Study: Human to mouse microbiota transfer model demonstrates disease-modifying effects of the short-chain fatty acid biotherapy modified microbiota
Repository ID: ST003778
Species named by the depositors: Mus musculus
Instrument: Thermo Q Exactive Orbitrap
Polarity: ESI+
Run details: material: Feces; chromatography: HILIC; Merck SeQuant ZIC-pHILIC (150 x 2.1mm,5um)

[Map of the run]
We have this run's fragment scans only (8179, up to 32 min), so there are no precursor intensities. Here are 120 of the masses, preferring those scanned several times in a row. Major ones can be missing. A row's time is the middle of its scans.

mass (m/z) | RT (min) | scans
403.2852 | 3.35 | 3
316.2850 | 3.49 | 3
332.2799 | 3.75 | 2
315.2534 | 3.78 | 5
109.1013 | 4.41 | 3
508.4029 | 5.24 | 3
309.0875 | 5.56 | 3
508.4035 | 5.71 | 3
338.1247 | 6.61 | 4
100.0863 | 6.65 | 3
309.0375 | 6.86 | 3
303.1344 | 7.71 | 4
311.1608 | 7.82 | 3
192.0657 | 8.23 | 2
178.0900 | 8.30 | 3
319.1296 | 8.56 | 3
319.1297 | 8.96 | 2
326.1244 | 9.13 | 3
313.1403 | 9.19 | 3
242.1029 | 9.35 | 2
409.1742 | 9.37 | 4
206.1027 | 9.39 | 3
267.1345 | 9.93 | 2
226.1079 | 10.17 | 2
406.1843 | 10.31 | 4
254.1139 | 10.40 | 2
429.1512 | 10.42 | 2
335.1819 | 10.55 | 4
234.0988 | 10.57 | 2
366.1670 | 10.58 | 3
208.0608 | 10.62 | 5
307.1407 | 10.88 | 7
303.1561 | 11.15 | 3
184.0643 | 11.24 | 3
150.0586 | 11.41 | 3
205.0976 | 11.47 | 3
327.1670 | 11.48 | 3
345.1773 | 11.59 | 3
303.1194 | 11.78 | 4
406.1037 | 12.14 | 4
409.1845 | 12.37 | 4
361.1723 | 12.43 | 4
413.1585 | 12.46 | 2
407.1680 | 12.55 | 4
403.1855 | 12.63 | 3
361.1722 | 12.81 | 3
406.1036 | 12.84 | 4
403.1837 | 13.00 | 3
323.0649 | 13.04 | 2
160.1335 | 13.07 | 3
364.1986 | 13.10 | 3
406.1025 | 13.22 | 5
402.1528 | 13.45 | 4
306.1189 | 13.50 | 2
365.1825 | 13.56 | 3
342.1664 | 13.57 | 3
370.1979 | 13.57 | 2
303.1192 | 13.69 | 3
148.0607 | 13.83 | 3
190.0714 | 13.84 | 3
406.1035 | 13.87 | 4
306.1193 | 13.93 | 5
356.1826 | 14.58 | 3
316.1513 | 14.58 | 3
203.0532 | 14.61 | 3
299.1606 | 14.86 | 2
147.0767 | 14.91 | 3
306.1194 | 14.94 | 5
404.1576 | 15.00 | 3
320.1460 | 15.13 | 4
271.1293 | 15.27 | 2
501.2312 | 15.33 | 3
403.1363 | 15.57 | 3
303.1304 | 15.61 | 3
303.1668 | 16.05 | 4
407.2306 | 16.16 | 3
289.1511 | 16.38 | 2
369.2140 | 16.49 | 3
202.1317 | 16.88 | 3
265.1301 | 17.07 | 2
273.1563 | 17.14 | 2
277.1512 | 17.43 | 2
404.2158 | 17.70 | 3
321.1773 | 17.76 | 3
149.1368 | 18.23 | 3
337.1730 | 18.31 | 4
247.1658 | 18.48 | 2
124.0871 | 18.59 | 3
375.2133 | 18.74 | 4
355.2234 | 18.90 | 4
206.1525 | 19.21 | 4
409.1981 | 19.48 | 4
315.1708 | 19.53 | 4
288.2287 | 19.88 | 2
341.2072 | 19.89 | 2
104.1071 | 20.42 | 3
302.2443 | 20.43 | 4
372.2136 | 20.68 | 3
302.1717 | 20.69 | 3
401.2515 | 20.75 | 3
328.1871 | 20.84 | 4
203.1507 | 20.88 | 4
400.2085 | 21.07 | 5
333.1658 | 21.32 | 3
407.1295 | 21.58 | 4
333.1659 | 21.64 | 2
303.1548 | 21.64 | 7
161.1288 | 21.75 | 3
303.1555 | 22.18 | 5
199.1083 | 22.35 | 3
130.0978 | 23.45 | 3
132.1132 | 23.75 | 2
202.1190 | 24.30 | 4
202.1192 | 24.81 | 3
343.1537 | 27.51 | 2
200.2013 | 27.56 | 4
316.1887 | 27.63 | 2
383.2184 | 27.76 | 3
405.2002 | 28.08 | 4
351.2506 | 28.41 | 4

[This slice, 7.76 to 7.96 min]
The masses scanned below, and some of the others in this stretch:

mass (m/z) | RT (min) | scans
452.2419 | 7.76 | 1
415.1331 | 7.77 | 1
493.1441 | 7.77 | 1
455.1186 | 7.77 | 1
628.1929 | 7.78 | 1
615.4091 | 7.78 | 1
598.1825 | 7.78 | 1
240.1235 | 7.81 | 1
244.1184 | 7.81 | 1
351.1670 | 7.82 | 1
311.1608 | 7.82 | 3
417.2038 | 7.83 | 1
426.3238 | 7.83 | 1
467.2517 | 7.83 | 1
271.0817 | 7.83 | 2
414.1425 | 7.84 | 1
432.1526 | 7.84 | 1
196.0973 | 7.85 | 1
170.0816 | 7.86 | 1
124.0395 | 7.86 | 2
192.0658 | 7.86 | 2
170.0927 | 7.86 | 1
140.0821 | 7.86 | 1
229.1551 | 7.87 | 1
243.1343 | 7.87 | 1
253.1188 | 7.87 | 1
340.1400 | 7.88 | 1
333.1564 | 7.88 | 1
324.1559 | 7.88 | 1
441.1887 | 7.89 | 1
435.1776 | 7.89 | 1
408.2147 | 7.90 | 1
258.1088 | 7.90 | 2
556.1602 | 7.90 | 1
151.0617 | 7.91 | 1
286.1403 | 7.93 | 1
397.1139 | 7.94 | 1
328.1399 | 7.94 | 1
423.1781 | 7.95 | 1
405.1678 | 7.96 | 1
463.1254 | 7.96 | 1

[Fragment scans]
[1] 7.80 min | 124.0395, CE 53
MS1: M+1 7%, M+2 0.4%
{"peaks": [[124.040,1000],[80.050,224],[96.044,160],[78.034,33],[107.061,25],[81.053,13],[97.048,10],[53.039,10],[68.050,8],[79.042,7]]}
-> [M+H]+, C6H5NO2, O=C(O)c1cccnc1, nicotinic acid [level 2] Could also be Isonicotinic acid (O=C(O)c1ccncc1). Class: Organoheterocyclic compounds > Pyridines and derivatives.
Peak assignments:
- 53.039 = C4H5+ loss of C2HNO2
- 68.050 = C4H6N+ loss of C2O2
- 78.034 = C5H4N+ loss of CH2O2
- 80.050 = C5H6N+ loss of CO2
- 96.044 = C5H6NO+ loss of CO
- 124.040 = C6H6NO2+ precursor

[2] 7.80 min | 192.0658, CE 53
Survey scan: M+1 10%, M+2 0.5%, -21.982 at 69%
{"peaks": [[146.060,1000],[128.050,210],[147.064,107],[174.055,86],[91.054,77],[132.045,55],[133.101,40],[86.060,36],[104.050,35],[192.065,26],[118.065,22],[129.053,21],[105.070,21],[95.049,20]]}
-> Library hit: (2-oxo-2,3-dihydro-1H-indol-3-yl)acetic acid; C10H9NO3; [M+H]+; O=C(O)CC1C(=O)Nc2ccccc21. The isomer 2-oxo-1,2,3,4-tetrahydroquinoline-4-carboxylic acid (O=C1CC(C(=O)O)c2ccccc2N1) fits about as well. (Organoheterocyclic compounds > Indoles and derivatives).
Peak assignments:
- 91.054 = C7H7+ loss of C3H3NO3
- 95.049 = C6H7O+ loss of C4H3NO2
- 104.050 = C7H6N+ loss of C3H4O3
- 118.065 = C8H8N+ loss of C2H2O3
- 128.050 = C9H6N+ loss of CH2O2 + H2O
- 132.045 = C8H6NO+ loss of C2H4O2
- 146.060 = C9H8NO+ loss of CH2O2
- 174.055 = C10H8NO2+ loss of H2O
- 192.065 = C10H10NO3+ precursor

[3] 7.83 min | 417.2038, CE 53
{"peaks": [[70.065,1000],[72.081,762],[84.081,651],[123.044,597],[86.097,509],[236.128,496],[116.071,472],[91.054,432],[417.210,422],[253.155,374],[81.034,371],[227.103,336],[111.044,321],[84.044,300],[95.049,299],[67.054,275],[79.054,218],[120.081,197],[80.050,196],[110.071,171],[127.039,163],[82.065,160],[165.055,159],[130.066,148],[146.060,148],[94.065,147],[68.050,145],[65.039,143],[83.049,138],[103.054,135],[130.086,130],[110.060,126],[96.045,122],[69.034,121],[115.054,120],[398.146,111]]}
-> Fragments with one fitting formula: 130.086 C6H12NO2+, 130.066 C9H8N+, 127.039 C6H7O3+, 123.044 C7H7O2+, 120.081 C8H10N+, 116.071 C5H10NO2+, 115.054 C9H7+, 111.044 C6H7O2+, 110.071 C5H8N3+, 110.060 C6H8NO+, 103.054 C8H7+, 96.045 C5H6NO+, 95.049 C6H7O+, 94.065 C6H8N+, 91.054 C7H7+, 86.097 C5H12N+, 84.081 C5H10N+, 84.044 C4H6NO+, 83.049 C5H7O+, 82.065 C5H8N+, 81.034 C5H5O+, 80.050 C5H6N+, 79.054 C6H7+, 72.081 C4H10N+, 70.065 C4H8N+, 69.034 C4H5O+, 68.050 C4H6N+, 67.054 C5H7+, 65.039 C5H5+. Often a marker: 120.081 (phenylalanine immonium), 110.071 (histidine immonium), 91.054 (benzyl or tropylium); isomers are possible. Tentative formulas, best first: C22H29N2O6+ 0.19. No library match. The spectrum may be mixed.

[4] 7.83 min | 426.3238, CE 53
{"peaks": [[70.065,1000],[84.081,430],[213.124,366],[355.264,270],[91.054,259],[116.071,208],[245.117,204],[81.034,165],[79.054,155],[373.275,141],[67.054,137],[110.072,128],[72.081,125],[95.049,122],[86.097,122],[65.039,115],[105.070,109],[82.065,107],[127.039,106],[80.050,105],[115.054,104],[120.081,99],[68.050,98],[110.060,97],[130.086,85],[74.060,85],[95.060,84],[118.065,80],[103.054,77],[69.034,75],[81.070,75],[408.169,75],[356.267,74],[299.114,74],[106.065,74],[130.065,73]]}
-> Fragments with one fitting formula: 130.086 C6H12NO2+, 130.065 C9H8N+, 127.039 C6H7O3+, 120.081 C8H10N+, 118.065 C8H8N+, 116.071 C5H10NO2+, 115.054 C9H7+, 110.072 C5H8N3+, 110.060 C6H8NO+, 106.065 C7H8N+, 105.070 C8H9+, 103.054 C8H7+, 95.060 C5H7N2+, 95.049 C6H7O+, 91.054 C7H7+, 86.097 C5H12N+, 84.081 C5H10N+, 82.065 C5H8N+, 81.070 C6H9+, 81.034 C5H5O+, 80.050 C5H6N+, 79.054 C6H7+, 74.060 C3H8NO+, 72.081 C4H10N+, 70.065 C4H8N+, 69.034 C4H5O+, 68.050 C4H6N+, 67.054 C5H7+, 65.039 C5H5+. Often a marker: 91.054 (benzyl or tropylium), 84.081 (lysine or pipecolate immonium), 70.065 (proline immonium); isomers are possible. Formula: undetermined. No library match. The spectrum may be mixed.

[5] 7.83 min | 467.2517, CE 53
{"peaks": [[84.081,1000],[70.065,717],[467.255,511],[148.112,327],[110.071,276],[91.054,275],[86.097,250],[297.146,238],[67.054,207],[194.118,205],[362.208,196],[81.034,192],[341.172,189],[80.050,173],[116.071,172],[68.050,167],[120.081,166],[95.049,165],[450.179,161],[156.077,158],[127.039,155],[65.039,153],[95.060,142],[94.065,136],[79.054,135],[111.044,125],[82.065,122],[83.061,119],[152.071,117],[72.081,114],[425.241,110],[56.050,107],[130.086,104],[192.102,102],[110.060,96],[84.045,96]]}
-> Fragments with one fitting formula: 156.077 C6H10N3O2+, 152.071 C8H10NO2+, 148.112 C10H14N+, 130.086 C6H12NO2+, 127.039 C6H7O3+, 120.081 C8H10N+, 116.071 C5H10NO2+, 111.044 C6H7O2+, 110.071 C5H8N3+, 110.060 C6H8NO+, 95.060 C5H7N2+, 95.049 C6H7O+, 94.065 C6H8N+, 91.054 C7H7+, 86.097 C5H12N+, 84.081 C5H10N+, 84.045 C4H6NO+, 83.061 C4H7N2+, 82.065 C5H8N+, 81.034 C5H5O+, 80.050 C5H6N+, 79.054 C6H7+, 72.081 C4H10N+, 70.065 C4H8N+, 68.050 C4H6N+, 67.054 C5H7+, 65.039 C5H5+, 56.050 C3H6N+. Often a marker: 120.081 (phenylalanine immonium), 110.071 (histidine immonium), 91.054 (benzyl or tropylium); isomers are possible. Tentative formulas, best first: C22H35N4O7+ 0.15. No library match. The spectrum may be mixed.

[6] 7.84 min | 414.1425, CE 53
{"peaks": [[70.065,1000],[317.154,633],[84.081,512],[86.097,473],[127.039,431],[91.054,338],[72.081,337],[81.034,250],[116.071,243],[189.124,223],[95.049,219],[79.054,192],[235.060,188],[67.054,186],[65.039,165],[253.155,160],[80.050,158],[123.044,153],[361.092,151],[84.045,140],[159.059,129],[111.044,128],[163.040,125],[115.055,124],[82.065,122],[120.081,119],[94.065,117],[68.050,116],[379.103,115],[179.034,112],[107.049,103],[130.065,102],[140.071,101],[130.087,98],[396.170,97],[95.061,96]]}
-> Fragments with one fitting formula: 140.071 C7H10NO2+, 130.087 C6H12NO2+, 130.065 C9H8N+, 127.039 C6H7O3+, 123.044 C7H7O2+, 120.081 C8H10N+, 116.071 C5H10NO2+, 115.055 C9H7+, 111.044 C6H7O2+, 107.049 C7H7O+, 95.061 C5H7N2+, 95.049 C6H7O+, 94.065 C6H8N+, 91.054 C7H7+, 86.097 C5H12N+, 84.081 C5H10N+, 84.045 C4H6NO+, 82.065 C5H8N+, 81.034 C5H5O+, 80.050 C5H6N+, 79.054 C6H7+, 72.081 C4H10N+, 70.065 C4H8N+, 68.050 C4H6N+, 67.054 C5H7+, 65.039 C5H5+. Often a marker: 91.054 (benzyl or tropylium), 86.097 (leucine or isoleucine immonium), 84.081 (lysine or pipecolate immonium); isomers are possible. Formula: undetermined. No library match. The spectrum may be mixed.

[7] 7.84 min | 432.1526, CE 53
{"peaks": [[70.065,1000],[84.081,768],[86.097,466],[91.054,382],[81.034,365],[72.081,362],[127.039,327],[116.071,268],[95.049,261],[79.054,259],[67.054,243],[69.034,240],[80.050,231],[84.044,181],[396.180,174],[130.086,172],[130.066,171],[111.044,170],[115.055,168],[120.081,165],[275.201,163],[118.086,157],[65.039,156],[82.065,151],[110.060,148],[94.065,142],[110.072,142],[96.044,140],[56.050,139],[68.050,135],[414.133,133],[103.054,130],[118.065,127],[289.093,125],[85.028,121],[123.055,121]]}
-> Fragments with one fitting formula: 130.086 C6H12NO2+, 130.066 C9H8N+, 127.039 C6H7O3+, 123.055 C6H7N2O+, 120.081 C8H10N+, 118.086 C5H12NO2+, 118.065 C8H8N+, 116.071 C5H10NO2+, 115.055 C9H7+, 111.044 C6H7O2+, 110.072 C5H8N3+, 110.060 C6H8NO+, 103.054 C8H7+, 96.044 C5H6NO+, 95.049 C6H7O+, 94.065 C6H8N+, 91.054 C7H7+, 86.097 C5H12N+, 85.028 C4H5O2+, 84.081 C5H10N+, 84.044 C4H6NO+, 82.065 C5H8N+, 81.034 C5H5O+, 80.050 C5H6N+, 79.054 C6H7+, 72.081 C4H10N+, 70.065 C4H8N+, 69.034 C4H5O+, 68.050 C4H6N+, 67.054 C5H7+, 65.039 C5H5+, 56.050 C3H6N+. Often a marker: 130.066 (indole methylene), 120.081 (phenylalanine immonium), 91.054 (benzyl or tropylium); isomers are possible. Tentative formulas, best first: C19H22N5O7+ 0.27. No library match. The spectrum may be mixed.

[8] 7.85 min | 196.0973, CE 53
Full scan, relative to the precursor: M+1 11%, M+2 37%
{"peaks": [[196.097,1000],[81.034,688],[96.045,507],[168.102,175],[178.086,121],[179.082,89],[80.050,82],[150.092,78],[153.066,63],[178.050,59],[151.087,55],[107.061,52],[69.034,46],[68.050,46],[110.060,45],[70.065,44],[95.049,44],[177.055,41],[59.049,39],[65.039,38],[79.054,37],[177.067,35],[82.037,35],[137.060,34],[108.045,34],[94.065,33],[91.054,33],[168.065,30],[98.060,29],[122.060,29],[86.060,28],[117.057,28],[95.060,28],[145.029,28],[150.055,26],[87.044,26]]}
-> The ion is C10H14NO3+.
Peak assignments:
- 59.049 = C3H7O+ loss of C7H7NO2
- 65.039 = C5H5+ loss of C5H9NO3
- 68.050 = C4H6N+ loss of C6H8O3
- 69.034 = C4H5O+ loss of C6H9NO2
- 70.065 = C4H8N+ loss of C6H6O3
- 79.054 = C6H7+ loss of C4H7NO3
- 80.050 = C5H6N+ loss of C5H8O3
- 81.034 = C5H5O+ loss of C5H9NO2
- 86.060 = C4H8NO+ loss of C6H6O2
- 91.054 = C7H7+ loss of C3H7NO3
- 94.065 = C6H8N+ loss of C4H6O3
- 95.049 = C6H7O+ loss of C4H7NO2
- 96.045 = C5H6NO+ loss of C5H8O2
- 98.060 = C5H8NO+ loss of C5H6O2
- 108.045 = C6H6NO+ loss of C4H8O2
- 110.060 = C6H8NO+ loss of C4H6O2
- 122.060 = C7H8NO+ loss of C3H6O2
- 137.060 = C8H9O2+ loss of C2H5NO
- 150.092 = C9H12NO+ loss of CH2O2
- 168.065 = C8H10NO3+ loss of C2H4
- 168.102 = C9H14NO2+ loss of CO
- 178.086 = C10H12NO2+ loss of H2O
- 196.097 = C10H14NO3+ precursor

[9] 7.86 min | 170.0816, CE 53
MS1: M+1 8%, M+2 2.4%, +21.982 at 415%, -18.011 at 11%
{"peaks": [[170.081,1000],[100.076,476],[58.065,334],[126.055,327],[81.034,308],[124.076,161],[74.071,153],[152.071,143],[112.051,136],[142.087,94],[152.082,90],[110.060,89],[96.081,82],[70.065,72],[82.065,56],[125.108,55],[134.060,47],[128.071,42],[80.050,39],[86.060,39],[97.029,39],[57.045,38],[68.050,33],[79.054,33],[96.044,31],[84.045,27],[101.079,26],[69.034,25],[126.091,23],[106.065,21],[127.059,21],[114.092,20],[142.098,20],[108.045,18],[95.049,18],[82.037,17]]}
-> Best ion formula, uncertain: C8H12NO3+.
Peak assignments:
- 58.065 = C3H8N+ loss of C5H4O3
- 68.050 = C4H6N+ loss of C4H6O3
- 69.034 = C4H5O+ loss of C4H7NO2
- 70.065 = C4H8N+ loss of C4H4O3
- 79.054 = C6H7+ loss of C2H5NO3
- 80.050 = C5H6N+ loss of C3H6O3
- 81.034 = C5H5O+ loss of C3H7NO2
- 82.065 = C5H8N+ loss of C3H4O3
- 84.045 = C4H6NO+ loss of C4H6O2
- 86.060 = C4H8NO+ loss of C4H4O2
- 96.044 = C5H6NO+ loss of C3H6O2
- 96.081 = C6H10N+ loss of C2H2O3
- 97.029 = C5H5O2+ loss of C3H7NO
- 100.076 = C5H10NO+ loss of C3H2O2
- 106.065 = C7H8N+ loss of CH2O2 + H2O
- 110.060 = C6H8NO+ loss of C2H4O2
- 114.092 = C6H12NO+ loss of C2O2
- 124.076 = C7H10NO+ loss of CH2O2
- 126.055 = C6H8NO2+ loss of C2H4O
- 126.091 = C7H12NO+ loss of CO2
- 128.071 = C6H10NO2+ loss of C2H2O
- 134.060 = C8H8NO+ loss of 2 H2O
- 142.087 = C7H12NO2+ loss of CO
- 152.071 = C8H10NO2+ loss of H2O
- 170.081 = C8H12NO3+ precursor

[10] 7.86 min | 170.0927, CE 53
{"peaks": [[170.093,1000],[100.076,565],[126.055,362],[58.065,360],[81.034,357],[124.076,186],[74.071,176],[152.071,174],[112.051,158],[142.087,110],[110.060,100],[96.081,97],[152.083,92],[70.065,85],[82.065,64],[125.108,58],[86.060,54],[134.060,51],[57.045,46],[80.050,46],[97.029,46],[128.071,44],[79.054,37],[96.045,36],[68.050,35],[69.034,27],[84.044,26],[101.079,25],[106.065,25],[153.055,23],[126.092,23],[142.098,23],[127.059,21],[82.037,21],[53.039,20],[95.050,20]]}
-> Ion C7H12N3O2+, likely [M+H]+ of C7H11N3O2; structure open.
Peak assignments:
- 57.045 = C2H5N2+ loss of C5H7NO2
- 58.065 = C3H8N+ loss of C4H4N2O2
- 68.050 = C4H6N+ loss of C3H6N2O2
- 69.034 = C4H5O+ loss of C3H7N3O
- 70.065 = C4H8N+ loss of C3H4N2O2
- 79.054 = C6H7+ loss of CH5N3O2
- 80.050 = C5H6N+ loss of C2H6N2O2
- 81.034 = C5H5O+ loss of C2H7N3O
- 82.065 = C5H8N+ loss of C2H4N2O2
- 84.044 = C4H6NO+ loss of C3H6N2O
- 86.060 = C4H8NO+ loss of C3H4N2O
- 96.045 = C5H6NO+ loss of C2H6N2O
- 96.081 = C6H10N+ loss of CH2N2O2
- 97.029 = C5H5O2+ loss of C2H7N3
- 100.076 = C5H10NO+ loss of C2H2N2O
- 110.060 = C6H8NO+ loss of CH4N2O
- 112.051 = C4H6N3O+ loss of C3H6O
- 126.055 = C6H8NO2+ loss of CH4N2
- 128.071 = C6H10NO2+ loss of CH2N2
- 142.098 = C6H12N3O+ loss of CO
- 152.083 = C7H10N3O+ loss of H2O
- 170.093 = C7H12N3O2+ precursor

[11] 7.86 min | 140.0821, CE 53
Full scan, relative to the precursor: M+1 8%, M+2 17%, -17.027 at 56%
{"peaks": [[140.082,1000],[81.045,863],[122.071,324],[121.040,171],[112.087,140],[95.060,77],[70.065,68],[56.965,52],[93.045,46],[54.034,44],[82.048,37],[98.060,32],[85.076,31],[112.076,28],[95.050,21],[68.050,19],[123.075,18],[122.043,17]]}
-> [M+H]+ of C6H9N3O, probably 4-Amino-5-hydroxymethyl-2-methylpyrimidine, Cc1ncc(CO)c(=N)[nH]1.
Chance of each structure for C6H9N3O [M+H]+:
- 4-Amino-5-hydroxymethyl-2-methylpyrimidine, Cc1ncc(CO)c(=N)[nH]1 (76%)
- other (24%)
Peak assignments:
- 54.034 = C3H4N+ loss of C3H6N2O
- 70.065 = C4H8N+ loss of C2H2N2O
- 81.045 = C4H5N2+ loss of C2H5NO
- 93.045 = C5H5N2+ loss of CH5NO
- 95.060 = C5H7N2+ loss of CH3NO
- 112.087 = C5H10N3+ loss of CO
- 122.071 = C6H8N3+ loss of H2O
- 140.082 = C6H10N3O+ precursor

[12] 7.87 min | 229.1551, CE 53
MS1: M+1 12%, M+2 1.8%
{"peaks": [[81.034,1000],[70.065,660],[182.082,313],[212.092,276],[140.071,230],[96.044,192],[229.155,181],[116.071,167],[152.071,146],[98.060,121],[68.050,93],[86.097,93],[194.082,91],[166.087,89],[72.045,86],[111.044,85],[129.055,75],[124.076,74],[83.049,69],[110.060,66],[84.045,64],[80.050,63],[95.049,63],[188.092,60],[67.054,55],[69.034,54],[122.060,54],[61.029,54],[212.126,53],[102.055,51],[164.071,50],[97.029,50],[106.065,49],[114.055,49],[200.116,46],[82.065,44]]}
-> Best ion formula, uncertain: C11H21N2O3+.
Peak assignments:
- 61.029 = C2H5O2+ loss of C9H16N2O
- 67.054 = C5H7+ loss of C6H14N2O3
- 68.050 = C4H6N+ loss of C7H15NO3
- 69.034 = C4H5O+ loss of C7H16N2O2
- 70.065 = C4H8N+ loss of C7H13NO3
- 72.045 = C3H6NO+ loss of C8H15NO2
- 80.050 = C5H6N+ loss of C6H15NO3
- 81.034 = C5H5O+ loss of C6H16N2O2
- 82.065 = C5H8N+ loss of C6H13NO3
- 83.049 = C5H7O+ loss of C6H14N2O2
- 84.045 = C4H6NO+ loss of C7H15NO2
- 86.097 = C5H12N+ loss of C6H9NO3
- 95.049 = C6H7O+ loss of C5H14N2O2
- 96.044 = C5H6NO+ loss of C6H15NO2
- 97.029 = C5H5O2+ loss of C6H16N2O
- 98.060 = C5H8NO+ loss of C6H13NO2
- 102.055 = C4H8NO2+ loss of C7H13NO
- 106.065 = C7H8N+
- 110.060 = C6H8NO+ loss of C5H13NO2
- 111.044 = C6H7O2+ loss of C5H14N2O
- 114.055 = C5H8NO2+ loss of C6H13NO
- 116.071 = C5H10NO2+ loss of C6H11NO
- 122.060 = C7H8NO+
- 124.076 = C7H10NO+ loss of C4H11NO2
- 129.055 = C6H9O3+ loss of C5H12N2
- 140.071 = C7H10NO2+ loss of C4H11NO
- 152.071 = C8H10NO2+
- 166.087 = C9H12NO2+
- 229.155 = C11H21N2O3+ precursor

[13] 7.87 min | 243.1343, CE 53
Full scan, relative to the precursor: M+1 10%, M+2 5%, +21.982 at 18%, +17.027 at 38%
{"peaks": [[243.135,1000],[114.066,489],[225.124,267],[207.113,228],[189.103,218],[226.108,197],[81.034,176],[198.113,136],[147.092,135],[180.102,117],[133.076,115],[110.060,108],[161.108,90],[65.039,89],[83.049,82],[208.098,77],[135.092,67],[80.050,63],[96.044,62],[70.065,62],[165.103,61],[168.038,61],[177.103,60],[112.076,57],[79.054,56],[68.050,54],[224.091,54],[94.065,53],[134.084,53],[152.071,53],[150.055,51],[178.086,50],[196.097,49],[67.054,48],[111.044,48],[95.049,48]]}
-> The ion is C11H19N2O4+.
Peak assignments:
- 65.039 = C5H5+ loss of C6H14N2O4
- 67.054 = C5H7+ loss of C6H12N2O4
- 68.050 = C4H6N+ loss of C7H13NO4
- 70.065 = C4H8N+ loss of C7H11NO4
- 79.054 = C6H7+ loss of C5H12N2O4
- 80.050 = C5H6N+ loss of C6H13NO4
- 81.034 = C5H5O+ loss of C6H14N2O3
- 83.049 = C5H7O+ loss of C6H12N2O3
- 94.065 = C6H8N+ loss of C5H11NO4
- 95.049 = C6H7O+ loss of C5H12N2O3
- 96.044 = C5H6NO+ loss of C6H13NO3
- 110.060 = C6H8NO+ loss of C5H11NO3
- 111.044 = C6H7O2+ loss of C5H12N2O2
- 112.076 = C6H10NO+ loss of C5H9NO3
- 133.076 = C8H9N2+
- 134.084 = C8H10N2+•
- 135.092 = C8H11N2+ loss of C3H8O4
- 147.092 = C9H11N2+
- 150.055 = C8H8NO2+
- 152.071 = C8H10NO2+ loss of C3H9NO2
- 161.108 = C10H13N2+
- 165.103 = C9H13N2O+ loss of C2H6O3
- 177.103 = C10H13N2O+
- 178.086 = C10H12NO2+
- 180.102 = C10H14NO2+ loss of CH5NO2
- 189.103 = C11H13N2O+ loss of 3 H2O
- 196.097 = C10H14NO3+ loss of CH5NO
- 198.113 = C10H16NO3+ loss of CH3NO
- 207.113 = C11H15N2O2+ loss of 2 H2O
- 208.098 = C11H14NO3+ loss of H2O + NH3
- 225.124 = C11H17N2O3+ loss of H2O
- 226.108 = C11H16NO4+ loss of NH3
- 243.135 = C11H19N2O4+ precursor

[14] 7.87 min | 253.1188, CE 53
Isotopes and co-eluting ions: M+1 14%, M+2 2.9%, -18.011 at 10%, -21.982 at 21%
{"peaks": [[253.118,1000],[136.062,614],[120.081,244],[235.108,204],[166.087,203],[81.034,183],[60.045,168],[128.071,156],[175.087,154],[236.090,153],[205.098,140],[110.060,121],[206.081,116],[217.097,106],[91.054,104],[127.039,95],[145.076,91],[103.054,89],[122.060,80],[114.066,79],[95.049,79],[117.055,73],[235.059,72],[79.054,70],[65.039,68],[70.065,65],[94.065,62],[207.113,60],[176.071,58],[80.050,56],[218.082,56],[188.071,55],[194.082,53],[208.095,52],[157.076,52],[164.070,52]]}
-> Best ion formula, uncertain: C12H17N2O4+.
Peak assignments:
- 60.045 = C2H6NO+ loss of C10H11NO3
- 65.039 = C5H5+ loss of C7H12N2O4
- 70.065 = C4H8N+ loss of C8H9NO4
- 79.054 = C6H7+ loss of C6H10N2O4
- 80.050 = C5H6N+ loss of C7H11NO4
- 81.034 = C5H5O+ loss of C7H12N2O3
- 91.054 = C7H7+ loss of C5H10N2O4
- 94.065 = C6H8N+ loss of C6H9NO4
- 95.049 = C6H7O+ loss of C6H10N2O3
- 103.054 = C8H7+ loss of C4H10N2O4
- 110.060 = C6H8NO+ loss of C6H9NO3
- 117.055 = C5H9O3+ loss of C7H8N2O
- 120.081 = C8H10N+ loss of C4H7NO4
- 122.060 = C7H8NO+ loss of C5H9NO3
- 127.039 = C6H7O3+ loss of C6H10N2O
- 128.071 = C6H10NO2+ loss of C6H7NO2
- 145.076 = C9H9N2+ loss of C3H8O4
- 157.076 = C10H9N2+
- 164.070 = C9H10NO2+ loss of C3H7NO2
- 166.087 = C9H12NO2+ loss of C3H5NO2
- 175.087 = C10H11N2O+ loss of C2H6O3
- 176.071 = C10H10NO2+ loss of C2H7NO2
- 188.071 = C11H10NO2+
- 194.082 = C10H12NO3+ loss of C2H5NO
- 205.098 = C11H13N2O2+ loss of CH4O2
- 206.081 = C11H12NO3+ loss of CH5NO
- 207.113 = C11H15N2O2+ loss of CH2O2
- 217.097 = C12H13N2O2+ loss of 2 H2O
- 218.082 = C12H12NO3+ loss of H2O + NH3
- 235.108 = C12H15N2O3+ loss of H2O
- 253.118 = C12H17N2O4+ precursor

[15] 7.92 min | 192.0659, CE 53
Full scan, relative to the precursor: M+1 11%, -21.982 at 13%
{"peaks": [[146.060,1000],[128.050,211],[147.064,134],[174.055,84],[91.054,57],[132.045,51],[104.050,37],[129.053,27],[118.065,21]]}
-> [M+H]+ of (2-oxo-2,3-dihydro-1H-indol-3-yl)acetic acid (C10H9NO3); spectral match. O=C(O)CC1C(=O)Nc2ccccc21 Alternative with the same formula: 2-oxo-1,2,3,4-tetrahydroquinoline-4-carboxylic acid (O=C1CC(C(=O)O)c2ccccc2N1). Class: Indoles and derivatives.
Peak assignments:
- 91.054 = C7H7+ loss of C3H3NO3
- 104.050 = C7H6N+ loss of C3H4O3
- 118.065 = C8H8N+ loss of C2H2O3
- 128.050 = C9H6N+ loss of CH2O2 + H2O
- 132.045 = C8H6NO+ loss of C2H4O2
- 146.060 = C9H8NO+ loss of CH2O2
- 174.055 = C10H8NO2+ loss of H2O

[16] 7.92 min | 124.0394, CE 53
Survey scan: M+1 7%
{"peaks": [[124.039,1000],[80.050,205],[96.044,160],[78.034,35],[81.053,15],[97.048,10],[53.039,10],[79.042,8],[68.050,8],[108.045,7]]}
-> Neutral formula C6H5NO2 ([M+H]+); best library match nicotinic acid, SMILES O=C(O)c1cccnc1. The isomer Isonicotinic acid (O=C(O)c1ccncc1) fits about as well. Class: Organoheterocyclic compounds > Pyridines and derivatives.
Peak assignments:
- 53.039 = C4H5+ loss of C2HNO2
- 68.050 = C4H6N+ loss of C2O2
- 78.034 = C5H4N+ loss of CH2O2
- 80.050 = C5H6N+ loss of CO2
- 96.044 = C5H6NO+ loss of CO
- 124.039 = C6H6NO2+ precursor

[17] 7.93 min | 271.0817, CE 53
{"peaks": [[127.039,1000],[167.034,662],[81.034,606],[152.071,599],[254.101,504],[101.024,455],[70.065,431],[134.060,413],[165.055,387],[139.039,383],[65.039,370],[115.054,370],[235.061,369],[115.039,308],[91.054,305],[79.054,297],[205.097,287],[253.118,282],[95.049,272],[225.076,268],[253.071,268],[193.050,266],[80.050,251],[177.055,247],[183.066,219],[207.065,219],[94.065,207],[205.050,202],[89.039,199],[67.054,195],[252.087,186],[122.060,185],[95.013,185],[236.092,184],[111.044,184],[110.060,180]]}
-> Mass differences fit 2 H2O to 235.061, C5H8O4 to 139.039. Fragments with one fitting formula: 152.071 C8H10NO2+, 139.039 C7H7O3+, 127.039 C6H7O3+, 122.060 C7H8NO+, 115.039 C5H7O3+, 111.044 C6H7O2+, 110.060 C6H8NO+, 101.024 C4H5O3+, 95.049 C6H7O+, 95.013 C5H3O2+, 94.065 C6H8N+, 91.054 C7H7+, 89.039 C7H5+, 81.034 C5H5O+, 80.050 C5H6N+, 79.054 C6H7+, 70.065 C4H8N+, 67.054 C5H7+, 65.039 C5H5+. Often a marker: 91.054 (benzyl or tropylium), 70.065 (proline immonium); isomers are possible. Formula: undetermined. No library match. The spectrum may be mixed.

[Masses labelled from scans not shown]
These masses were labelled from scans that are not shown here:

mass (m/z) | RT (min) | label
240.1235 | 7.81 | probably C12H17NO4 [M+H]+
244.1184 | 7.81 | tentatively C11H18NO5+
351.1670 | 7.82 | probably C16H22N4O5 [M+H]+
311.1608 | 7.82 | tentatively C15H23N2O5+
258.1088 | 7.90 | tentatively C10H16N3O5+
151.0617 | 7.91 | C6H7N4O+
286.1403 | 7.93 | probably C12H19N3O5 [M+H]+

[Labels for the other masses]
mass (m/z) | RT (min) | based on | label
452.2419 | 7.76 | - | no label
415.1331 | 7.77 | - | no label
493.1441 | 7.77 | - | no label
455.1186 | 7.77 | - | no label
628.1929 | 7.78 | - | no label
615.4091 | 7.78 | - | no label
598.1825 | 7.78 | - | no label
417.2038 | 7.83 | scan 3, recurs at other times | no label (perhaps background, or a peak's tail)
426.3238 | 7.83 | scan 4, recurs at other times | no label (perhaps background, or a peak's tail)
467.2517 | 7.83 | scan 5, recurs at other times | no label (perhaps background, or a peak's tail)
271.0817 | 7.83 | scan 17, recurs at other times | no label (perhaps background, or a peak's tail)
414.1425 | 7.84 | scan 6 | no label
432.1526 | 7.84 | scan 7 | no label
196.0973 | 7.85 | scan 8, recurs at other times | C10H14NO3+ (perhaps background, or a peak's tail)
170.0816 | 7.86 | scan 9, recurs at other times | tentatively C8H12NO3+ (perhaps background, or a peak's tail)
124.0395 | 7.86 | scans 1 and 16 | putatively nicotinic acid or an isomer, C6H5NO2 [M+H]+
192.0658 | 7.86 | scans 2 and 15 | putatively (2-oxo-2,3-dihydro-1H-indol-3-yl)acetic acid or an isomer, C10H9NO3 [M+H]+
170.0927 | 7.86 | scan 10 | probably C7H11N3O2 [M+H]+
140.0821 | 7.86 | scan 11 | likely 4-Amino-5-hydroxymethyl-2-methylpyrimidine, C6H9N3O [M+H]+
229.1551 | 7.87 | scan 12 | tentatively C11H21N2O3+
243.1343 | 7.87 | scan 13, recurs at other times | C11H19N2O4+ (perhaps background, or a peak's tail)
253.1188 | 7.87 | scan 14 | tentatively C12H17N2O4+
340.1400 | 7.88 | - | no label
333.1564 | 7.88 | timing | probably [M+H-H2O]+ of the molecule that gives 351.1670 (C16H22N4O5)
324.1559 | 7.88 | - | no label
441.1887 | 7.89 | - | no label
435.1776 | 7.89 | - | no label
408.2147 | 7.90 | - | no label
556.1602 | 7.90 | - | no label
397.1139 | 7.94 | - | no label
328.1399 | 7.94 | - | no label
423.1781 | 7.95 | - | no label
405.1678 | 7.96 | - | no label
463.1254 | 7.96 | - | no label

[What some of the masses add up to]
- At 7.82 min, 2 masses probably come from one molecule, C16H22N4O5: 351.1670 [M+H]+ and 333.1564 [M+H-H2O]+.